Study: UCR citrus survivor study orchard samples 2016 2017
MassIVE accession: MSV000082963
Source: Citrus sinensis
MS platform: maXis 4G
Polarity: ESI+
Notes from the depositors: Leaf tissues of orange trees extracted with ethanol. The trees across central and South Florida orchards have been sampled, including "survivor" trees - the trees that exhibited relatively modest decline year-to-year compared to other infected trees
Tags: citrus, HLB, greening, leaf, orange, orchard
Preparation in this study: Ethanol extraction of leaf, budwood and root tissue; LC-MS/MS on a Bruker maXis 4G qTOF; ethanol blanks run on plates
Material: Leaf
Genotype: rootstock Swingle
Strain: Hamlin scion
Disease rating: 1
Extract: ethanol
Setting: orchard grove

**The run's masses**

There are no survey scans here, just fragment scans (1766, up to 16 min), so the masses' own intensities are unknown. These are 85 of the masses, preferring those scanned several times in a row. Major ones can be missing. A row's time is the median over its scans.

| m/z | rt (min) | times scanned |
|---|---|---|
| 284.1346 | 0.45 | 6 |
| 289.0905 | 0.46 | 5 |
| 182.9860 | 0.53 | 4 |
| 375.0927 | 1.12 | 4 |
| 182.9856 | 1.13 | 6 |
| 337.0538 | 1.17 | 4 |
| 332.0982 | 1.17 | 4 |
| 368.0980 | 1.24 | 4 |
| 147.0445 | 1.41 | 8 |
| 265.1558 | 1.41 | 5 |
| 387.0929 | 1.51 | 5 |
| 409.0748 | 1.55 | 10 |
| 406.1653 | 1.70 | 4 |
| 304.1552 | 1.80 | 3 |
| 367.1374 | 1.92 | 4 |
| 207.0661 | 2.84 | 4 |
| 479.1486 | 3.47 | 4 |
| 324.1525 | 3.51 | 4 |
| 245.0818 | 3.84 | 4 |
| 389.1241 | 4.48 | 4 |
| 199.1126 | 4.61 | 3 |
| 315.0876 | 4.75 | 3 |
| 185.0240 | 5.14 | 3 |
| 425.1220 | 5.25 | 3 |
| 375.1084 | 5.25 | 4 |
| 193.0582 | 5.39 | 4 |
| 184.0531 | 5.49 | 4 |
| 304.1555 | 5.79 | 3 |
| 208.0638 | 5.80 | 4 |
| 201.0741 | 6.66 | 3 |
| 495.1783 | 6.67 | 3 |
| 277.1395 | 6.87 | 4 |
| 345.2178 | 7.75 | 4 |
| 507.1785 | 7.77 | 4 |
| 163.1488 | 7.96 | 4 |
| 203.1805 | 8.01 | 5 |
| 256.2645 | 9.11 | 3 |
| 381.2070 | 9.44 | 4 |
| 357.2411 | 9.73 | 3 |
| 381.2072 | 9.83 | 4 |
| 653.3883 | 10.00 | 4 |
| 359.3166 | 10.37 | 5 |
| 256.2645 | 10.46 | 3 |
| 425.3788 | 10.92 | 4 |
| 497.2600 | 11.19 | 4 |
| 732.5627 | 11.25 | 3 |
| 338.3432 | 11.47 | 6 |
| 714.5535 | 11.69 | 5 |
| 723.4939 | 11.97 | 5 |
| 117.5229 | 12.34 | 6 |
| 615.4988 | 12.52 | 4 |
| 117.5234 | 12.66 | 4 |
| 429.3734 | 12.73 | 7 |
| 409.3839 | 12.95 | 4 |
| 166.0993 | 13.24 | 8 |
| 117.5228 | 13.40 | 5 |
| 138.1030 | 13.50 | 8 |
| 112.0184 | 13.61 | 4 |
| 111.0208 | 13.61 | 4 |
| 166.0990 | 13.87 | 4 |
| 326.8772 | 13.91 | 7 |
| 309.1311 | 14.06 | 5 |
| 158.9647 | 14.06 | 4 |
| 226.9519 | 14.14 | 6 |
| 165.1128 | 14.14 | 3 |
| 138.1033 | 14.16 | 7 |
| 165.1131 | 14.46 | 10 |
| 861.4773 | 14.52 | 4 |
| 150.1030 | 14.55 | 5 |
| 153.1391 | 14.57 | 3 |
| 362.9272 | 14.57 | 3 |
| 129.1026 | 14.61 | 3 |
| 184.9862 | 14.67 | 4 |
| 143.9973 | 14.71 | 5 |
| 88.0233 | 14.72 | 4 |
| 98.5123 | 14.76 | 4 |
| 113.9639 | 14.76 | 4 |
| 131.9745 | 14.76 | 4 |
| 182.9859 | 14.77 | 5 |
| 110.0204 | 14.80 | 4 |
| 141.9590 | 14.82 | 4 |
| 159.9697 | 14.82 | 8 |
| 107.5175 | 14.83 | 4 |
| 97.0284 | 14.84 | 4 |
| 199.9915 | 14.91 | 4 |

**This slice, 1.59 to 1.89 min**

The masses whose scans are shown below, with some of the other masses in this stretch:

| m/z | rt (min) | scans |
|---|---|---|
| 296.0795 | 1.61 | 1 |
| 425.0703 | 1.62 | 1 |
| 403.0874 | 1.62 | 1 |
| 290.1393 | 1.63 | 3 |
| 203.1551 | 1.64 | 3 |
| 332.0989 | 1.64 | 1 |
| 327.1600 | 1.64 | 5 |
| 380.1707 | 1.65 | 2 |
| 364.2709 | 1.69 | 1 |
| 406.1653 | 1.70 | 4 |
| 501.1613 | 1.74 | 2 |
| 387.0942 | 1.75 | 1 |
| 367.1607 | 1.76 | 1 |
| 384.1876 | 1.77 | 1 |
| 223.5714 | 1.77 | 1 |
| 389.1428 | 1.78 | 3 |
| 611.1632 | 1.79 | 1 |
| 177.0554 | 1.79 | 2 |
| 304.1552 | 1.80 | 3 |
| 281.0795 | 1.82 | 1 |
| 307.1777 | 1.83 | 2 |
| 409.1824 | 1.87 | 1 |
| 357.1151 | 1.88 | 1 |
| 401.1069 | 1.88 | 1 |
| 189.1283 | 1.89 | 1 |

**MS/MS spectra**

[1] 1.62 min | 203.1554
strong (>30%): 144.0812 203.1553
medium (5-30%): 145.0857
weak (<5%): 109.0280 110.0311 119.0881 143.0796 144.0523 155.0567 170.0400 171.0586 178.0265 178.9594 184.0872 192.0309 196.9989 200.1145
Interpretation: Precursor loses C3H9N to 144.0812. Ion formula C13H19N2+; adduct and structure open. Class: Indoles and derivatives. This scan alone may not settle the call.

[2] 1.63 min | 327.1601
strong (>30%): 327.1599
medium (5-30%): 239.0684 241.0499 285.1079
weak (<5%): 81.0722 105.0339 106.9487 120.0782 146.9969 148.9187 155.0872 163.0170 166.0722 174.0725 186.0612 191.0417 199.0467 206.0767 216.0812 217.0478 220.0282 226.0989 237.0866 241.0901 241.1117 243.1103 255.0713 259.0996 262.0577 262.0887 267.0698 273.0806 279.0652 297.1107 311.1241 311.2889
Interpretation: Likely formula C20H22O4 ([M+H]+, ion C20H23O4+).

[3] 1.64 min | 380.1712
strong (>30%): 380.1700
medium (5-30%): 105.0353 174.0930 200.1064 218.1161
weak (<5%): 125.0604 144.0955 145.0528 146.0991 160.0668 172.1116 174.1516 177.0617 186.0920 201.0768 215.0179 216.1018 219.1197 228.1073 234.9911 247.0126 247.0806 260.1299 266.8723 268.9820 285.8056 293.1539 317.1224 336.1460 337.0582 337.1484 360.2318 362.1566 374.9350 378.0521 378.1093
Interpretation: Precursor loses C6H10O5 to 218.1161, C6H12O6 to 200.1064. Likely formula C19H25NO7 ([M+H]+, ion C19H26NO7+).

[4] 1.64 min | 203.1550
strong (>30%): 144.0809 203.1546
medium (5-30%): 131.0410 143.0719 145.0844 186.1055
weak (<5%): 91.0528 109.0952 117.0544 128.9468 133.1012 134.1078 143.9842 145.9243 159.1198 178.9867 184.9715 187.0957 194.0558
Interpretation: Precursor loses C3H9N to 144.0809. Ion formula C13H19N2+; adduct and structure open. Class: Indoles and derivatives. This scan alone may not settle the call.

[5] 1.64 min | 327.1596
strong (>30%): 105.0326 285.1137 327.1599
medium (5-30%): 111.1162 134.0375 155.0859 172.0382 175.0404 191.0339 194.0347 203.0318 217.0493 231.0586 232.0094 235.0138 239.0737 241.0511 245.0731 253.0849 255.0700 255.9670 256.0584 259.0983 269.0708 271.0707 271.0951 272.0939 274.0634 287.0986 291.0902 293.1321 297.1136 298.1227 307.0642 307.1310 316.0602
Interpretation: Precursor loses C4H8 to 271.0951. Assigned ions: 297.1136 C18H17O4+, 285.1137 C17H17O4+, 271.0951 C16H15O4+, 105.0326 C7H5O+. Tentatively Dentatin, C=CC(C)(C)c1c2c(c(OC)c3ccc(=O)oc13)C=CC(C)(C)O2 (C20H22O4, [M+H]+).

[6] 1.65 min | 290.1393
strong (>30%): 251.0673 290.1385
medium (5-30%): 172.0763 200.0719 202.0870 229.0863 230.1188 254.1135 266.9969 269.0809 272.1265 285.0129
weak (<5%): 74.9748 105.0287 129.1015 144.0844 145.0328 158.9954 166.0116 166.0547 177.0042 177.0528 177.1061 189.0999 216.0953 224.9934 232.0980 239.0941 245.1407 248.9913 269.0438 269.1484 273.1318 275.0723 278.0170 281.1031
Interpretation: Precursor loses H2O to 272.1265. Likely formula C16H19NO4 ([M+H]+, ion C16H20NO4+).

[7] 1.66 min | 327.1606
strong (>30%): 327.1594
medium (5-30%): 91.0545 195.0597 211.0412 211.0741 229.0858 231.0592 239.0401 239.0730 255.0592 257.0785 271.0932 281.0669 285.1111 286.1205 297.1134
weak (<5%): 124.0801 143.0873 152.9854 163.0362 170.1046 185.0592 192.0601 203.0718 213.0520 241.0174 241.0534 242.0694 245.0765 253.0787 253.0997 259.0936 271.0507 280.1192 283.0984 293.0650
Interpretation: Precursor loses C3H6 to 285.1111. Assigned product ions: 285.1111 C17H17O4+, 91.0545 C7H7+. Likely formula C20H22O4 ([M+H]+, ion C20H23O4+).

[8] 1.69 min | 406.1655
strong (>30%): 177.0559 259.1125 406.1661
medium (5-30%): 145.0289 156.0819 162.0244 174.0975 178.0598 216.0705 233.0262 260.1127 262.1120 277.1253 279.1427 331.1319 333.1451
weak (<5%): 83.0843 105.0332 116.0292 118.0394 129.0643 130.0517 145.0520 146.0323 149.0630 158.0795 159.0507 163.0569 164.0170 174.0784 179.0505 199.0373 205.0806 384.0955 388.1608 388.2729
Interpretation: Ranked ion formulas (unconfirmed): C16H28N3O7S+ 0.08. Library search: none.

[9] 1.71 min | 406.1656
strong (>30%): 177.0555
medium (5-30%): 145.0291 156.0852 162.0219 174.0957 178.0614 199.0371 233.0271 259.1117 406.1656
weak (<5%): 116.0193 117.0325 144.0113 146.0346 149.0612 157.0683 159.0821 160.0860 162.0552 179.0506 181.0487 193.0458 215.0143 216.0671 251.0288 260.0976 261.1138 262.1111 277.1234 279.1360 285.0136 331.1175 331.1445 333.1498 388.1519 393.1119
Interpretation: Ranked ion formulas (unconfirmed): C16H28N3O7S+ 0.23. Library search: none.

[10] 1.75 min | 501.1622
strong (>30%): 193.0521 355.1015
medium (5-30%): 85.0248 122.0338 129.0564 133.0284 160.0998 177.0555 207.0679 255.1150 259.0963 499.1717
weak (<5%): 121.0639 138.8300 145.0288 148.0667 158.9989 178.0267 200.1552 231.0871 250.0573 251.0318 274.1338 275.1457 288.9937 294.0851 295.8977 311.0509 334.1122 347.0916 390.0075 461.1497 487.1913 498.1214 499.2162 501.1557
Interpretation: Precursor loses C6H10O4 to 355.1015. Likely formula C22H28O13 ([M+H]+, ion C22H29O13+). Some main peaks are unassigned, so the spectrum may be mixed.

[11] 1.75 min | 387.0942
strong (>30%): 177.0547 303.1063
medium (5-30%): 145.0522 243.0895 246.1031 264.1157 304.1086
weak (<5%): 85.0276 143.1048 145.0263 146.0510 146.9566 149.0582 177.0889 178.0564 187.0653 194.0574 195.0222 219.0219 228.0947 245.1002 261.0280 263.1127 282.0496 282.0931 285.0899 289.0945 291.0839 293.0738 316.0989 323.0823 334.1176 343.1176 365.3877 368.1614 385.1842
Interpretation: Likely formula C16H18O11 ([M+H]+, ion C16H19O11+). This scan alone may not settle the call.
Chance of each structure for C16H18O11 [M+H]+:
  0.27 O-Feruloylgalactaric acid, COc1cc(C=CC(=O)OC(C(=O)O)C(O)C(O)C(O)C(=O)O)ccc1O
  0.73 something else

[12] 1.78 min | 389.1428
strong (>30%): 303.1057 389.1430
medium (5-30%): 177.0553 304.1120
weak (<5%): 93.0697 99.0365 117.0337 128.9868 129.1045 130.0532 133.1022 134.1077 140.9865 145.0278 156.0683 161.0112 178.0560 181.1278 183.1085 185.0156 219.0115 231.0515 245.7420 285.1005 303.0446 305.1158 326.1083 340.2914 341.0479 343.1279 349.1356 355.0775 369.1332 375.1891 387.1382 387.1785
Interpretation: Likely formula C15H26O10 ([M+Na]+, ion C15H26NaO10+).

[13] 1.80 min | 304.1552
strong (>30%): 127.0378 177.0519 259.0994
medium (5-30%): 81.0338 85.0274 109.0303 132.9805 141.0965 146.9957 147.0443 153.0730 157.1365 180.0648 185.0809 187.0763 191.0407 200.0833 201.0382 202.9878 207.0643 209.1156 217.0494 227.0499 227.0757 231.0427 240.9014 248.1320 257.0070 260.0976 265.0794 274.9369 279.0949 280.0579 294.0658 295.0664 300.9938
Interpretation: Best ion formula, uncertain: C17H22NO4+. Some main peaks are unassigned, so the spectrum may be mixed.

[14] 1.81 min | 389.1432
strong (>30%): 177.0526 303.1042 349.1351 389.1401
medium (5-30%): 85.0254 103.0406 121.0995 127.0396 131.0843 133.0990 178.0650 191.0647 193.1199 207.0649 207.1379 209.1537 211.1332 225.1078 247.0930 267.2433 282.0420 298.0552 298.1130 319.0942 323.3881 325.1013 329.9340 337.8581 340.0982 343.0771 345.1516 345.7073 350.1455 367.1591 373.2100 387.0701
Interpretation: Precursor loses CO2 to 345.1516. Best ion formula, uncertain: C15H26NaO10+. This scan alone may not settle the call.

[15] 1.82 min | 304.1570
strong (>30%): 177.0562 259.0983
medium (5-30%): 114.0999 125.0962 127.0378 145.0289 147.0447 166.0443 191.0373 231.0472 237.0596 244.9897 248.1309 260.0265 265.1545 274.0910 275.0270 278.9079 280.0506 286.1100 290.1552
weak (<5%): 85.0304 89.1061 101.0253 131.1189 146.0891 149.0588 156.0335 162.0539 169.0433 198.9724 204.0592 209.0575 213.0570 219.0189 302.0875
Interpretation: Precursor loses C2H7N to 259.0983. Best ion formula, uncertain: C17H22NO4+. This scan alone may not settle the call.

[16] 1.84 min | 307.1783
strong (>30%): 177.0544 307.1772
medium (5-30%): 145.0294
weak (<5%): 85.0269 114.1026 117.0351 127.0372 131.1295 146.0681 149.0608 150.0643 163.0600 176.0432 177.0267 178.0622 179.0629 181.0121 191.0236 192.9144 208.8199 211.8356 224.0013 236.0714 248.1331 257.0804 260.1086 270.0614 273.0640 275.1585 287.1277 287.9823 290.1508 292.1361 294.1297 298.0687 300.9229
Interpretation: Likely formula C15H22N4O3 ([M+H]+, ion C15H23N4O3+). This scan alone may not settle the call.
Chance of each structure for C15H22N4O3 [M+H]+:
  0.13 Feruloyl agmatine, COc1cc(C=CC(=O)NCCCCNC(=N)N)ccc1O
  0.87 something else

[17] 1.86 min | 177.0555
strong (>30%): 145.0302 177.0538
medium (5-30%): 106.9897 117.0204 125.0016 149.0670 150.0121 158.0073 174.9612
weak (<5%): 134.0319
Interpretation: Ion formula C10H9O3+; adduct and structure open. This scan alone may not settle the call.

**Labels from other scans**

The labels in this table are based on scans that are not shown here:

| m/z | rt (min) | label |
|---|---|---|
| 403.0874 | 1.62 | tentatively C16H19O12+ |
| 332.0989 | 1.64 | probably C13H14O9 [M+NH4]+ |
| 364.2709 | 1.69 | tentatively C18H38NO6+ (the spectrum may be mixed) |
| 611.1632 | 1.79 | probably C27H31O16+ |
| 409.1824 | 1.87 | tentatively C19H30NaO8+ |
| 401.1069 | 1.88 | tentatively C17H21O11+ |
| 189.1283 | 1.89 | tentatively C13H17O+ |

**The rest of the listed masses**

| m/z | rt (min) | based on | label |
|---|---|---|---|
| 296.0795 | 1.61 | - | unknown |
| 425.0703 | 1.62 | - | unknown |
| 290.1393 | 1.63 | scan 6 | probably C16H19NO4 [M+H]+ |
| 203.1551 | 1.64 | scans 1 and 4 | probably C13H19N2+ |
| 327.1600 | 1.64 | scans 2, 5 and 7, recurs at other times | tentatively Dentatin, C20H22O4 [M+H]+ (perhaps background, or a peak's tail) |
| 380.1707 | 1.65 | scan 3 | probably C19H25NO7 [M+H]+ |
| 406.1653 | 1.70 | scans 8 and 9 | unknown |
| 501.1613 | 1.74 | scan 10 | probably C22H28O13 [M+H]+ (the spectrum may be mixed) |
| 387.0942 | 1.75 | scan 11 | probably C16H18O11 [M+H]+ |
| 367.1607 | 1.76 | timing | probably [M+H]+ of the molecule that gives 389.1428 (C15H26O10) |
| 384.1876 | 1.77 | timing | probably [M+NH4]+ of the molecule that gives 389.1428 (C15H26O10) |
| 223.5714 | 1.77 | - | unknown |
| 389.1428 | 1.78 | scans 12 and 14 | probably C15H26O10 [M+Na]+ |
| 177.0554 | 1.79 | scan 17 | probably C10H9O3+ |
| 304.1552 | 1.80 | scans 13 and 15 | tentatively C17H22NO4+ (the spectrum may be mixed) |
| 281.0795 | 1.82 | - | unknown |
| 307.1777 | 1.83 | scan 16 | probably C15H22N4O3 [M+H]+ |
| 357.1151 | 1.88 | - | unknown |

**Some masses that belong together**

- At 1.78 min, 3 masses probably come from one molecule, C15H26O10: 389.1428 [M+Na]+, 367.1607 [M+H]+ and 384.1876 [M+NH4]+.